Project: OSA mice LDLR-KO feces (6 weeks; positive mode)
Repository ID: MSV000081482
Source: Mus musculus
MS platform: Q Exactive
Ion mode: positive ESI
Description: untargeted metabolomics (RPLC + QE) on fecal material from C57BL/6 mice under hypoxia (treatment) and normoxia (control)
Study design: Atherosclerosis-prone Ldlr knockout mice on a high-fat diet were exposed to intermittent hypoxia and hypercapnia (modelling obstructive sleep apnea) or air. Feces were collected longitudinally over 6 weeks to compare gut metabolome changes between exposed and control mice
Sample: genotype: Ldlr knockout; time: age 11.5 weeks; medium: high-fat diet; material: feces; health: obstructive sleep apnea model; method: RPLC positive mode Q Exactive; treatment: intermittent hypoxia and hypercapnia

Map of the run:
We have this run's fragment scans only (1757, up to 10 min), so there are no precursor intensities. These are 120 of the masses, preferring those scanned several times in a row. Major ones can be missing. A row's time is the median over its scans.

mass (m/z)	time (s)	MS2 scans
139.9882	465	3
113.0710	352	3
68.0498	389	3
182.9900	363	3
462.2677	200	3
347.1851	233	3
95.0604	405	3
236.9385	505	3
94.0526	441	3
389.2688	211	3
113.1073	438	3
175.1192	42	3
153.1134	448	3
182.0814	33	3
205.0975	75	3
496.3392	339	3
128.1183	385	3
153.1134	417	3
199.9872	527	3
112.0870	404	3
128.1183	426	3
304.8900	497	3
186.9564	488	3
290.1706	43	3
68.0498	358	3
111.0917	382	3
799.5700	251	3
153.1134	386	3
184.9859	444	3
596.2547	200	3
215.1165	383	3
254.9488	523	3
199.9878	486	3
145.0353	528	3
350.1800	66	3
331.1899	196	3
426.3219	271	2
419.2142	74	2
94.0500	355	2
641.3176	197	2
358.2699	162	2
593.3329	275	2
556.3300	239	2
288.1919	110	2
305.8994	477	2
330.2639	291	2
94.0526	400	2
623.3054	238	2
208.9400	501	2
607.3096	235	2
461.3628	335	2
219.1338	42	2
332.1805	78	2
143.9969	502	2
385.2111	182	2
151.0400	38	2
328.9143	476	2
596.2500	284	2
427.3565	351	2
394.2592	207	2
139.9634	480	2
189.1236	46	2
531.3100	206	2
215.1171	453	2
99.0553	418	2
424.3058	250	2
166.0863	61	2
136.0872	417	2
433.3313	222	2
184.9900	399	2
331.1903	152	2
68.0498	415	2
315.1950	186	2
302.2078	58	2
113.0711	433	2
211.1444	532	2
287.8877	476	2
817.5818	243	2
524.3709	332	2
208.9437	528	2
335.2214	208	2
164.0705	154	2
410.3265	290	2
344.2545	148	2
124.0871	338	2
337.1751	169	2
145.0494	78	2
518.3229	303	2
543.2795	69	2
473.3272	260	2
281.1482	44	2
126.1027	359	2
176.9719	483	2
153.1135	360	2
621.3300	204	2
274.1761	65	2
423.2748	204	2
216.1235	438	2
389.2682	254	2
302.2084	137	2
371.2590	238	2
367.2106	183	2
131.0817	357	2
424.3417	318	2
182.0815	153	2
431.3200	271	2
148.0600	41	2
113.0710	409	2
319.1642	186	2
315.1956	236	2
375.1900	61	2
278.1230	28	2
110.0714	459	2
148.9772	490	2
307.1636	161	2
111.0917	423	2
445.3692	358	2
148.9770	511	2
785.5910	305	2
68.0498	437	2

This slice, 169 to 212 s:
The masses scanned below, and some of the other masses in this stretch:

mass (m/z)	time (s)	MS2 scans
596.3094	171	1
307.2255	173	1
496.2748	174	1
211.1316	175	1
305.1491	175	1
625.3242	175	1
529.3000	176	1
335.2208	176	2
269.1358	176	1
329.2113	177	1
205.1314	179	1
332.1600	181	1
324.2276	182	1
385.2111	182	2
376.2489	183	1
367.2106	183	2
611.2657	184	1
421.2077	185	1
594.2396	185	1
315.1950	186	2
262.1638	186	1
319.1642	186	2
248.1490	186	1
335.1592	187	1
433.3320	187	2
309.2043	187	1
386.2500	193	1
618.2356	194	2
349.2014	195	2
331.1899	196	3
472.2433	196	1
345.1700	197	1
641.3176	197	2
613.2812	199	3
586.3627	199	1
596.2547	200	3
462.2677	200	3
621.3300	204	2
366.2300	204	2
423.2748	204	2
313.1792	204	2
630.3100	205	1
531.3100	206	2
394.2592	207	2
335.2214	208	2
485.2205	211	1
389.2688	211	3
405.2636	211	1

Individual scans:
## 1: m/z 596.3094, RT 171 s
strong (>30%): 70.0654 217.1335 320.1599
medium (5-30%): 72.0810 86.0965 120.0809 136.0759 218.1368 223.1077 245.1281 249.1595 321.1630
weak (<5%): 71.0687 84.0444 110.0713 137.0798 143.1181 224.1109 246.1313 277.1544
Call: The ion is C31H42N5O7+. Confidence 0.93. Likely class: Polypeptides.
Peak formulas, by exact mass: m/z 320.1599 C16H22N3O4+; m/z 277.1544 C15H21N2O3+; m/z 249.1595 C14H21N2O2+; m/z 245.1281 C14H17N2O2+; m/z 223.1077 C11H15N2O3+; m/z 217.1335 C13H17N2O+; m/z 136.0759 C8H10NO+; m/z 120.0809 C8H10N+; m/z 86.0965 C5H12N+; m/z 72.0810 C4H10N+; m/z 70.0654 C4H8N+

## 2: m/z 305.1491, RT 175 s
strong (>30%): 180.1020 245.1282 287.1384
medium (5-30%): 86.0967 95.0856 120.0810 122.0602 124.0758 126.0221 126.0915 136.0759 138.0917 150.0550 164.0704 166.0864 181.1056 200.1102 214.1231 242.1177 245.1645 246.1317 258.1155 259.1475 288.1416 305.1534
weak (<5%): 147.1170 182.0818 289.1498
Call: Likely formula C16H20N2O4 ([M+H]+, ion C16H21N2O4+). Confidence 0.95.
Peak formulas, by exact mass: m/z 287.1384 C16H19N2O3+ (loss of H2O); m/z 245.1282 C14H17N2O2+ (loss of C2H4O2); m/z 242.1177 C15H16NO2+ (loss of CH5NO2); m/z 214.1231 C14H16NO+ (loss of C2H5NO3); m/z 182.0818 C9H12NO3+; m/z 180.1020 C10H14NO2+; m/z 166.0864 C9H12NO2+; m/z 164.0704 C9H10NO2+; m/z 150.0550 C8H8NO2+; m/z 147.1170 C11H15+; m/z 138.0917 C8H12NO+; m/z 136.0759 C8H10NO+; m/z 126.0915 C7H12NO+; m/z 124.0758 C7H10NO+; m/z 122.0602 C7H8NO+; m/z 120.0810 C8H10N+; m/z 95.0856 C7H11+; m/z 86.0967 C5H12N+

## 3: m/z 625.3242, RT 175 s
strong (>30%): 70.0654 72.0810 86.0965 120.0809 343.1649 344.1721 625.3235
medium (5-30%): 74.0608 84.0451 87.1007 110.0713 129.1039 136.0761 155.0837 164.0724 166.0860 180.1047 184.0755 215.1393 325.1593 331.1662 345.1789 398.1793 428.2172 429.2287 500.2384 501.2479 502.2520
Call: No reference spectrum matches. No formula scored well. Small ions: 120.0809 C8H10N+, 86.0965 C5H12N+, 84.0451 C4H6NO+, 74.0608 C3H8NO+, 72.0810 C4H10N+, 70.0654 C4H8N+.

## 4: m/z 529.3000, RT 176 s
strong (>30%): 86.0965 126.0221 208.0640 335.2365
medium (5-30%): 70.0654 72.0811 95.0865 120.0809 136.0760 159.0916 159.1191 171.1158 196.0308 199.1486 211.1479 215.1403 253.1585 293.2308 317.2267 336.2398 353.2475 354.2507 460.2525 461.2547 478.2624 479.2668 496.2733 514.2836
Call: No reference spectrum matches. No formula scored well. Small ions: 120.0809 C8H10N+, 95.0865 C7H11+, 86.0965 C5H12N+, 72.0811 C4H10N+, 70.0654 C4H8N+.

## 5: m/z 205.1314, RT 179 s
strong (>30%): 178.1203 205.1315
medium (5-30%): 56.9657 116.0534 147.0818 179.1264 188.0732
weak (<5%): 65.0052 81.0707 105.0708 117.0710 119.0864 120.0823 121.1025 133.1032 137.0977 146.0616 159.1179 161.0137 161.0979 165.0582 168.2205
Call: The ion is C10H18N2NaO+. Confidence 0.94.
Peak formulas, by exact mass: m/z 205.1315 C10H18N2NaO+ (precursor); m/z 178.1203 C9H17NNaO+ (loss of HCN)

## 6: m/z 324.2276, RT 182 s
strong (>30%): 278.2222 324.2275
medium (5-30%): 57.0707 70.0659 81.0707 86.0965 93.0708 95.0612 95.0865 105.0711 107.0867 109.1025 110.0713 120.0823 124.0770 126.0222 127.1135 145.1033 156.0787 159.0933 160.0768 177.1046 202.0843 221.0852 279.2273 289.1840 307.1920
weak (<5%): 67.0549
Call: Likely formula C17H29N3O3 ([M+H]+, ion C17H30N3O3+). Confidence 0.94. Likely class: Carboxylic acids and derivatives.
Peak formulas, by exact mass: m/z 324.2275 C17H30N3O3+ (precursor); m/z 278.2222 C16H28N3O+ (loss of CH2O2); m/z 160.0768 C10H10NO+; m/z 124.0770 C7H10NO+; m/z 110.0713 C5H8N3+; m/z 109.1025 C8H13+; m/z 107.0867 C8H11+; m/z 105.0711 C8H9+; m/z 95.0865 C7H11+; m/z 95.0612 C5H7N2+; m/z 93.0708 C7H9+; m/z 86.0965 C5H12N+; m/z 81.0707 C6H9+; m/z 70.0659 C4H8N+; m/z 67.0549 C5H7+; m/z 57.0707 C4H9+
Structure candidates for C17H29N3O3 [M+H]+, most likely first: His-C11:0, CCCCCCCCCCC(=O)NC(Cc1ncc[nH]1)C(=O)O 0.15; 3-(1H-imidazol-5-yl)-2-(undecanoylamino)propanoic acid, CCCCCCCCCCC(=O)NC(Cc1cnc[nH]1)C(=O)O (in silico) 0.03; none of these 0.82

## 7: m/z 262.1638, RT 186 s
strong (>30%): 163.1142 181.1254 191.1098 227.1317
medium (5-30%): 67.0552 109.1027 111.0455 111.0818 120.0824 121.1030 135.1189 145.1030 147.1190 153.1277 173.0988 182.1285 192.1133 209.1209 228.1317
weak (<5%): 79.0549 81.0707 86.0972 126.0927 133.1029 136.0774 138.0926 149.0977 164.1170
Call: Ion formula probably C12H24NO5+. This ion alone may not settle the call. Much of the strong signal is not assigned to this ion.

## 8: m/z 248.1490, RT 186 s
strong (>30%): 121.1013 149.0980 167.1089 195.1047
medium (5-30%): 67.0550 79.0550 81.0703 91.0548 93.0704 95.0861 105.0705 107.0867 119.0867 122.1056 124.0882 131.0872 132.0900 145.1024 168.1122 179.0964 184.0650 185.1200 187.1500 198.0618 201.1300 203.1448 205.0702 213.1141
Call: The ion is C11H22NO5+. A better scan would help confirm this. Much of the strong signal is not assigned to this ion.

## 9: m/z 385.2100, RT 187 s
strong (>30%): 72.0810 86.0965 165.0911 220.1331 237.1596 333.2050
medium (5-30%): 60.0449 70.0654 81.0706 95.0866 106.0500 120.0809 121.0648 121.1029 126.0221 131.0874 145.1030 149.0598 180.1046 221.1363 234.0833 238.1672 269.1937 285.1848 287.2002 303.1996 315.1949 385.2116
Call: Ion formula probably C22H29N2O4+. Confidence 0.78.
Peak formulas, by exact mass: m/z 385.2116 C22H29N2O4+ (precursor); m/z 315.1949 C20H27O3+ (loss of C2H2N2O); m/z 287.2002 C19H27O2+ (loss of C3H2N2O2); m/z 285.1848 C19H25O2+; m/z 237.1596 C13H21N2O2+; m/z 220.1331 C13H18NO2+; m/z 165.0911 C10H13O2+; m/z 149.0598 C9H9O2+; m/z 121.0648 C8H9O+; m/z 120.0809 C8H10N+; m/z 106.0500 C3H8NO3+; m/z 95.0866 C7H11+; m/z 86.0965 C5H12N+; m/z 81.0706 C6H9+; m/z 72.0810 C4H10N+; m/z 70.0654 C4H8N+; m/z 60.0449 C2H6NO+

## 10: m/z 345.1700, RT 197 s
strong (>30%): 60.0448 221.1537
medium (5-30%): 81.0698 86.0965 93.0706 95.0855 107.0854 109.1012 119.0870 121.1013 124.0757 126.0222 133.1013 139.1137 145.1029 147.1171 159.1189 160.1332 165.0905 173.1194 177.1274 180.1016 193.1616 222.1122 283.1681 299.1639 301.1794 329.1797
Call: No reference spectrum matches. No formula scored well. Mass differences fit CO2 to 301.1794, CH2O2 to 299.1639. Small ions: 147.1171 C11H15+, 133.1013 C10H13+, 121.1013 C9H13+, 109.1012 C8H13+, 107.0854 C8H11+, 95.0855 C7H11+, 93.0706 C7H9+, 86.0965 C5H12N+, 81.0698 C6H9+, 60.0448 C2H6NO+.

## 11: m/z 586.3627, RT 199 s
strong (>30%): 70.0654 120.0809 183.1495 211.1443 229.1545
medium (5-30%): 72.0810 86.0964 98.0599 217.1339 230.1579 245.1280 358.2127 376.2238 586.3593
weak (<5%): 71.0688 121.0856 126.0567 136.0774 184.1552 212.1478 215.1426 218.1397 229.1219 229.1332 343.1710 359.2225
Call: Likely formula C31H47N5O6 ([M+H]+, ion C31H48N5O6+). Confidence 0.98. Likely class: Polypeptides.
Peak formulas, by exact mass: m/z 586.3593 C31H48N5O6+ (precursor); m/z 376.2238 C20H30N3O4+; m/z 358.2127 C20H28N3O3+; m/z 245.1280 C14H17N2O2+; m/z 229.1545 C11H21N2O3+; m/z 229.1332 C14H17N2O+; m/z 217.1339 C13H17N2O+; m/z 211.1443 C11H19N2O2+; m/z 183.1495 C10H19N2O+; m/z 120.0809 C8H10N+; m/z 98.0599 C5H8NO+; m/z 86.0964 C5H12N+; m/z 72.0810 C4H10N+; m/z 70.0654 C4H8N+

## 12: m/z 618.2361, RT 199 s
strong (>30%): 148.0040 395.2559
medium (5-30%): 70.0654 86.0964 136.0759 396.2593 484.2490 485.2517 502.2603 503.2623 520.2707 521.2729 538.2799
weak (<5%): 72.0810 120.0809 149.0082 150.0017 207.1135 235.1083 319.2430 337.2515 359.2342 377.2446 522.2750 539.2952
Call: Tentatively 3-Sulfocholyltaurine, CC(CCC(=O)NCCS(=O)(=O)O)C1CCC2C3C(O)CC4CC(OS(=O)(=O)O)CCC4(C)C3CC(O)C12C or a related isomer (C26H45NO10S2, [M+Na]+). Confidence 0.51. Likely class: Steroids and steroid derivatives. A better scan would help confirm this.
Peak formulas, by exact mass: m/z 538.2799 C26H45NNaO7S+ (loss of SO3); m/z 520.2707 C26H43NNaO6S+ (loss of H2O4S); m/z 136.0759 C8H10NO+; m/z 120.0809 C8H10N+; m/z 86.0964 C5H12N+; m/z 72.0810 C4H10N+; m/z 70.0654 C4H8N+
Structure candidates for C26H45NO10S2 [M+Na]+, most likely first: 3-Sulfocholyltaurine, CC(CCC(=O)NCCS(=O)(=O)O)C1CCC2C3C(O)CC4CC(OS(=O)(=O)O)CCC4(C)C3CC(O)C12C 0.11; CC(CCC(=O)NCCS(=O)(=O)O)C1CCC2C3C(OS(=O)(=O)O)CC4CC(O)CCC4(C)C3CC(O)C12C 0.07; CC(CCC(=O)NCCS(=O)(=O)O)C1CCC2C3C(OS(=O)(=O)O)C(O)C4CC(O)CCC4(C)C3CCC12C 0.06; none of these 0.76

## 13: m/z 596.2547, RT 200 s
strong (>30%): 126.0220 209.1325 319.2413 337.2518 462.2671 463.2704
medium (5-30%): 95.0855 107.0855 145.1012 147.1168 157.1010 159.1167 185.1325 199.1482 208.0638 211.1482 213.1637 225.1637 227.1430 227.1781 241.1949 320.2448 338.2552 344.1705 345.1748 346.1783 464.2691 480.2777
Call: Tentatively 3-Sulfocholyltaurine, CC(CCC(=O)NCCS(=O)(=O)O)C1CCC2C3C(O)CC4CC(OS(=O)(=O)O)CCC4(C)C3CC(O)C12C or a related isomer (C26H45NO10S2, [M+H]+). Confidence 0.52. Likely class: Steroids and steroid derivatives.
Peak formulas, by exact mass: m/z 337.2518 C24H33O+; m/z 319.2413 C24H31+; m/z 241.1949 C18H25+; m/z 227.1781 C17H23+; m/z 227.1430 C16H19O+; m/z 225.1637 C17H21+; m/z 213.1637 C16H21+; m/z 211.1482 C16H19+; m/z 209.1325 C16H17+; m/z 208.0638 C7H14NO4S+; m/z 199.1482 C15H19+; m/z 185.1325 C14H17+; m/z 159.1167 C12H15+; m/z 157.1010 C12H13+; m/z 147.1168 C11H15+; m/z 145.1012 C11H13+; m/z 126.0220 C2H8NO3S+; m/z 107.0855 C8H11+; m/z 95.0855 C7H11+
Structure candidates for C26H45NO10S2 [M+H]+, most likely first: 3-Sulfocholyltaurine, CC(CCC(=O)NCCS(=O)(=O)O)C1CCC2C3C(O)CC4CC(OS(=O)(=O)O)CCC4(C)C3CC(O)C12C 0.40; CC(CCC(=O)NCCS(=O)(=O)O)C1CCC2C3C(OS(=O)(=O)O)CC4CC(O)CCC4(C)C3CC(O)C12C 0.13; CC(CCC(=O)NCCS(=O)(=O)O)C1CCC2C3C(OS(=O)(=O)O)C(O)C4CC(O)CCC4(C)C3CCC12C 0.06; none of these 0.41

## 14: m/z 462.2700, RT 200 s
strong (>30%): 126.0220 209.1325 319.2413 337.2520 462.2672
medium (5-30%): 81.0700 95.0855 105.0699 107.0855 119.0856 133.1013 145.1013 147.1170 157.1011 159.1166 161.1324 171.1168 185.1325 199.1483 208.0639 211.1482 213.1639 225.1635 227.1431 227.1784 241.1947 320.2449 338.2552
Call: Ion formula probably C26H40NO4S+. Confidence 0.64.
Peak formulas, by exact mass: m/z 462.2672 C26H40NO4S+ (precursor); m/z 337.2520 C24H33O+; m/z 319.2413 C24H31+; m/z 241.1947 C18H25+; m/z 227.1784 C17H23+; m/z 227.1431 C16H19O+; m/z 225.1635 C17H21+; m/z 213.1639 C16H21+; m/z 211.1482 C16H19+; m/z 209.1325 C16H17+; m/z 208.0639 C7H14NO4S+; m/z 199.1483 C15H19+; m/z 185.1325 C14H17+; m/z 171.1168 C13H15+; m/z 161.1324 C12H17+; m/z 159.1166 C12H15+; m/z 157.1011 C12H13+; m/z 147.1170 C11H15+; m/z 145.1013 C11H13+; m/z 133.1013 C10H13+; m/z 126.0220 C2H8NO3S+; m/z 119.0856 C9H11+; m/z 107.0855 C8H11+; m/z 105.0699 C8H9+; m/z 95.0855 C7H11+; m/z 81.0700 C6H9+

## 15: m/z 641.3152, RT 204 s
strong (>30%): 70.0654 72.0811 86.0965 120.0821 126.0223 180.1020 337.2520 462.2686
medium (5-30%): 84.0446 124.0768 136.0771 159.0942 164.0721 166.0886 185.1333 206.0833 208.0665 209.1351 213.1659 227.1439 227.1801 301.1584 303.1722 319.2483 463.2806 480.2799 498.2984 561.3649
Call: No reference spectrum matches. No formula scored well. Small ions: 124.0768 C7H10NO+, 120.0821 C8H10N+, 86.0965 C5H12N+, 84.0446 C4H6NO+, 72.0811 C4H10N+, 70.0654 C4H8N+.

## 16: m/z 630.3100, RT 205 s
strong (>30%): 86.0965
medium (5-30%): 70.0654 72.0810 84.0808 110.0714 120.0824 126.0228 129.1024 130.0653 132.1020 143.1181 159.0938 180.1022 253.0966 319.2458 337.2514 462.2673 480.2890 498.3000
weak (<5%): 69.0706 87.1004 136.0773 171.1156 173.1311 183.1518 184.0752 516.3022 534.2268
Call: Ion formula probably C26H52N3O10S2+. This ion alone may not settle the call. Confidence 0.88.
Peak formulas, by exact mass: m/z 253.0966 C15H13N2O2+; m/z 180.1022 C10H14NO2+; m/z 159.0938 C7H15N2S+; m/z 143.1181 C7H15N2O+; m/z 132.1020 C6H14NO2+; m/z 130.0653 C9H8N+; m/z 129.1024 C6H13N2O+; m/z 126.0228 C2H8NO3S+; m/z 110.0714 C5H8N3+; m/z 86.0965 C5H12N+; m/z 84.0808 C5H10N+; m/z 72.0810 C4H10N+; m/z 70.0654 C4H8N+; m/z 69.0706 C5H9+

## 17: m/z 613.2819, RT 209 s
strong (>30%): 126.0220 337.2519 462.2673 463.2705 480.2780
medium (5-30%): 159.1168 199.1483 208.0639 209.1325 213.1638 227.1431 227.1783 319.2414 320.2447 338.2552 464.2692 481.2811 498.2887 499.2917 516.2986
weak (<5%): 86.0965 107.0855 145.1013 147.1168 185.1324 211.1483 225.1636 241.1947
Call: Tentatively 3-Sulfocholyltaurine, CC(CCC(=O)NCCS(=O)(=O)O)C1CCC2C3C(O)CC4CC(OS(=O)(=O)O)CCC4(C)C3CC(O)C12C or a related isomer (C26H45NO10S2, [M+NH4]+). Confidence 0.52. Likely class: Steroids and steroid derivatives.
Peak formulas, by exact mass: m/z 516.2986 C26H46NO7S+ (loss of H3NO3S); m/z 498.2887 C23H48NO6S2+; m/z 241.1947 C18H25+; m/z 227.1783 C17H23+; m/z 227.1431 C16H19O+; m/z 213.1638 C16H21+; m/z 211.1483 C16H19+; m/z 208.0639 C7H14NO4S+; m/z 199.1483 C15H19+; m/z 185.1324 C14H17+; m/z 159.1168 C12H15+; m/z 126.0220 C2H8NO3S+; m/z 107.0855 C8H11+
Structure candidates for C26H45NO10S2 [M+NH4]+, most likely first: 3-Sulfocholyltaurine, CC(CCC(=O)NCCS(=O)(=O)O)C1CCC2C3C(O)CC4CC(OS(=O)(=O)O)CCC4(C)C3CC(O)C12C 0.28; CC(CCC(=O)NCCS(=O)(=O)O)C1CCC2C3C(OS(=O)(=O)O)CC4CC(O)CCC4(C)C3CC(O)C12C 0.14; CC(CCC(=O)NCCS(=O)(=O)O)C1CCC2C3C(O)CC4CC(O)CCC4(C)C3CC(OS(=O)(=O)O)C12C (in silico) 0.03; none of these 0.55

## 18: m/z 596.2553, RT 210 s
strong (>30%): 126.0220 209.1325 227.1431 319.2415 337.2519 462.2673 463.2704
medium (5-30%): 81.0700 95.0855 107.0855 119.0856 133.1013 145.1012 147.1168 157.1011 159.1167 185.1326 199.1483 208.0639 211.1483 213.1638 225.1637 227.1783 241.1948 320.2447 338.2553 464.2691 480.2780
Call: Tentatively 3-Sulfocholyltaurine, CC(CCC(=O)NCCS(=O)(=O)O)C1CCC2C3C(O)CC4CC(OS(=O)(=O)O)CCC4(C)C3CC(O)C12C or a related isomer (C26H45NO10S2, [M+H]+). Confidence 0.52. Likely class: Steroids and steroid derivatives.
Peak formulas, by exact mass: m/z 337.2519 C24H33O+; m/z 319.2415 C24H31+; m/z 241.1948 C18H25+; m/z 227.1783 C17H23+; m/z 227.1431 C16H19O+; m/z 225.1637 C17H21+; m/z 213.1638 C16H21+; m/z 211.1483 C16H19+; m/z 209.1325 C16H17+; m/z 208.0639 C7H14NO4S+; m/z 199.1483 C15H19+; m/z 185.1326 C14H17+; m/z 159.1167 C12H15+; m/z 157.1011 C12H13+; m/z 147.1168 C11H15+; m/z 145.1012 C11H13+; m/z 133.1013 C10H13+; m/z 126.0220 C2H8NO3S+; m/z 119.0856 C9H11+; m/z 107.0855 C8H11+; m/z 95.0855 C7H11+; m/z 81.0700 C6H9+
Structure candidates for C26H45NO10S2 [M+H]+, most likely first: 3-Sulfocholyltaurine, CC(CCC(=O)NCCS(=O)(=O)O)C1CCC2C3C(O)CC4CC(OS(=O)(=O)O)CCC4(C)C3CC(O)C12C 0.40; CC(CCC(=O)NCCS(=O)(=O)O)C1CCC2C3C(OS(=O)(=O)O)CC4CC(O)CCC4(C)C3CC(O)C12C 0.13; CC(CCC(=O)NCCS(=O)(=O)O)C1CCC2C3C(OS(=O)(=O)O)C(O)C4CC(O)CCC4(C)C3CCC12C 0.06; none of these 0.41

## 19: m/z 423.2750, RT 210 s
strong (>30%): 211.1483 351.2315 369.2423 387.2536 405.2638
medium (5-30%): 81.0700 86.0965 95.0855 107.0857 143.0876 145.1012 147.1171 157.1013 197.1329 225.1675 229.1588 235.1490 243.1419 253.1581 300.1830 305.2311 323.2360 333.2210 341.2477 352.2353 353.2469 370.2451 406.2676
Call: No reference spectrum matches. No formula scored well. Mass differences fit H2O to 405.2638, 2 H2O to 387.2536, 3 H2O to 369.2423. Small ions: 157.1013 C12H13+, 147.1171 C11H15+, 145.1012 C11H13+, 107.0857 C8H11+, 95.0855 C7H11+, 86.0965 C5H12N+, 81.0700 C6H9+.

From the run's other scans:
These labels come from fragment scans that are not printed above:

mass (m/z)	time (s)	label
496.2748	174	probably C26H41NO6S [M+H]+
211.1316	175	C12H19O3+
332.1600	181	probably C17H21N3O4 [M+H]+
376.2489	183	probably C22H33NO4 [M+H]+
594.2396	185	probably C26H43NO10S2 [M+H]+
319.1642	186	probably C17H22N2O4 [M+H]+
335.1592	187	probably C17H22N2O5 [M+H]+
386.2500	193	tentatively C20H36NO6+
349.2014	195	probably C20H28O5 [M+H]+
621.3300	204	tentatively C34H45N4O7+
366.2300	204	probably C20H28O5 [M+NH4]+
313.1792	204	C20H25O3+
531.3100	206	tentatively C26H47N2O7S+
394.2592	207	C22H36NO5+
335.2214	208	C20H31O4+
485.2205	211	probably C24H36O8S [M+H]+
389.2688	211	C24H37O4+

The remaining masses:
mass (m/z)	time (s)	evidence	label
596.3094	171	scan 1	C31H42N5O7+
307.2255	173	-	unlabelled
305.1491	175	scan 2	probably C16H20N2O4 [M+H]+
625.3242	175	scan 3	unlabelled
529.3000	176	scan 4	unlabelled
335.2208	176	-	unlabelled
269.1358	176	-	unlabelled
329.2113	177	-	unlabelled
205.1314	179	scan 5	C10H18N2NaO+
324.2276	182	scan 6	probably C17H29N3O3 [M+H]+
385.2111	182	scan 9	tentatively C22H29N2O4+
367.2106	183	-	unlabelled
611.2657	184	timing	probably [M+NH4]+ of the molecule that gives 594.2396 (C26H43NO10S2)
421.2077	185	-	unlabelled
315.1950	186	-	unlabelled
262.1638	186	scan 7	tentatively C12H24NO5+ (the spectrum may be mixed)
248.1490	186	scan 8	probably C11H22NO5+ (the spectrum may be mixed)
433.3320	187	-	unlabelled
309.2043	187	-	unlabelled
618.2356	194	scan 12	tentatively 3-Sulfocholyltaurine or an isomer, C26H45NO10S2 [M+Na]+
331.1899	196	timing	probably [M+H-H2O]+ of the molecule that gives 349.2014 (C20H28O5)
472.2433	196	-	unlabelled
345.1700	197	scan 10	unlabelled
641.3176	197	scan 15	unlabelled
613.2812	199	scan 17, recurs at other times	tentatively 3-Sulfocholyltaurine or an isomer, C26H45NO10S2 [M+NH4]+ (perhaps background, or a peak's tail)
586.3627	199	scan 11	probably C31H47N5O6 [M+H]+
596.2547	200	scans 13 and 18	tentatively 3-Sulfocholyltaurine or an isomer, C26H45NO10S2 [M+H]+
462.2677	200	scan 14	tentatively C26H40NO4S+
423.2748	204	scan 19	unlabelled
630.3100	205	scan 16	tentatively C26H52N3O10S2+
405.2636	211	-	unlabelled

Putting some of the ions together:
- At 185 s, 2 masses probably come from one molecule, C26H43NO10S2: 594.2396 [M+H]+ and 611.2657 [M+NH4]+.
- At 195 s, 2 masses probably come from one molecule, C20H28O5: 349.2014 [M+H]+ and 331.1899 [M+H-H2O]+.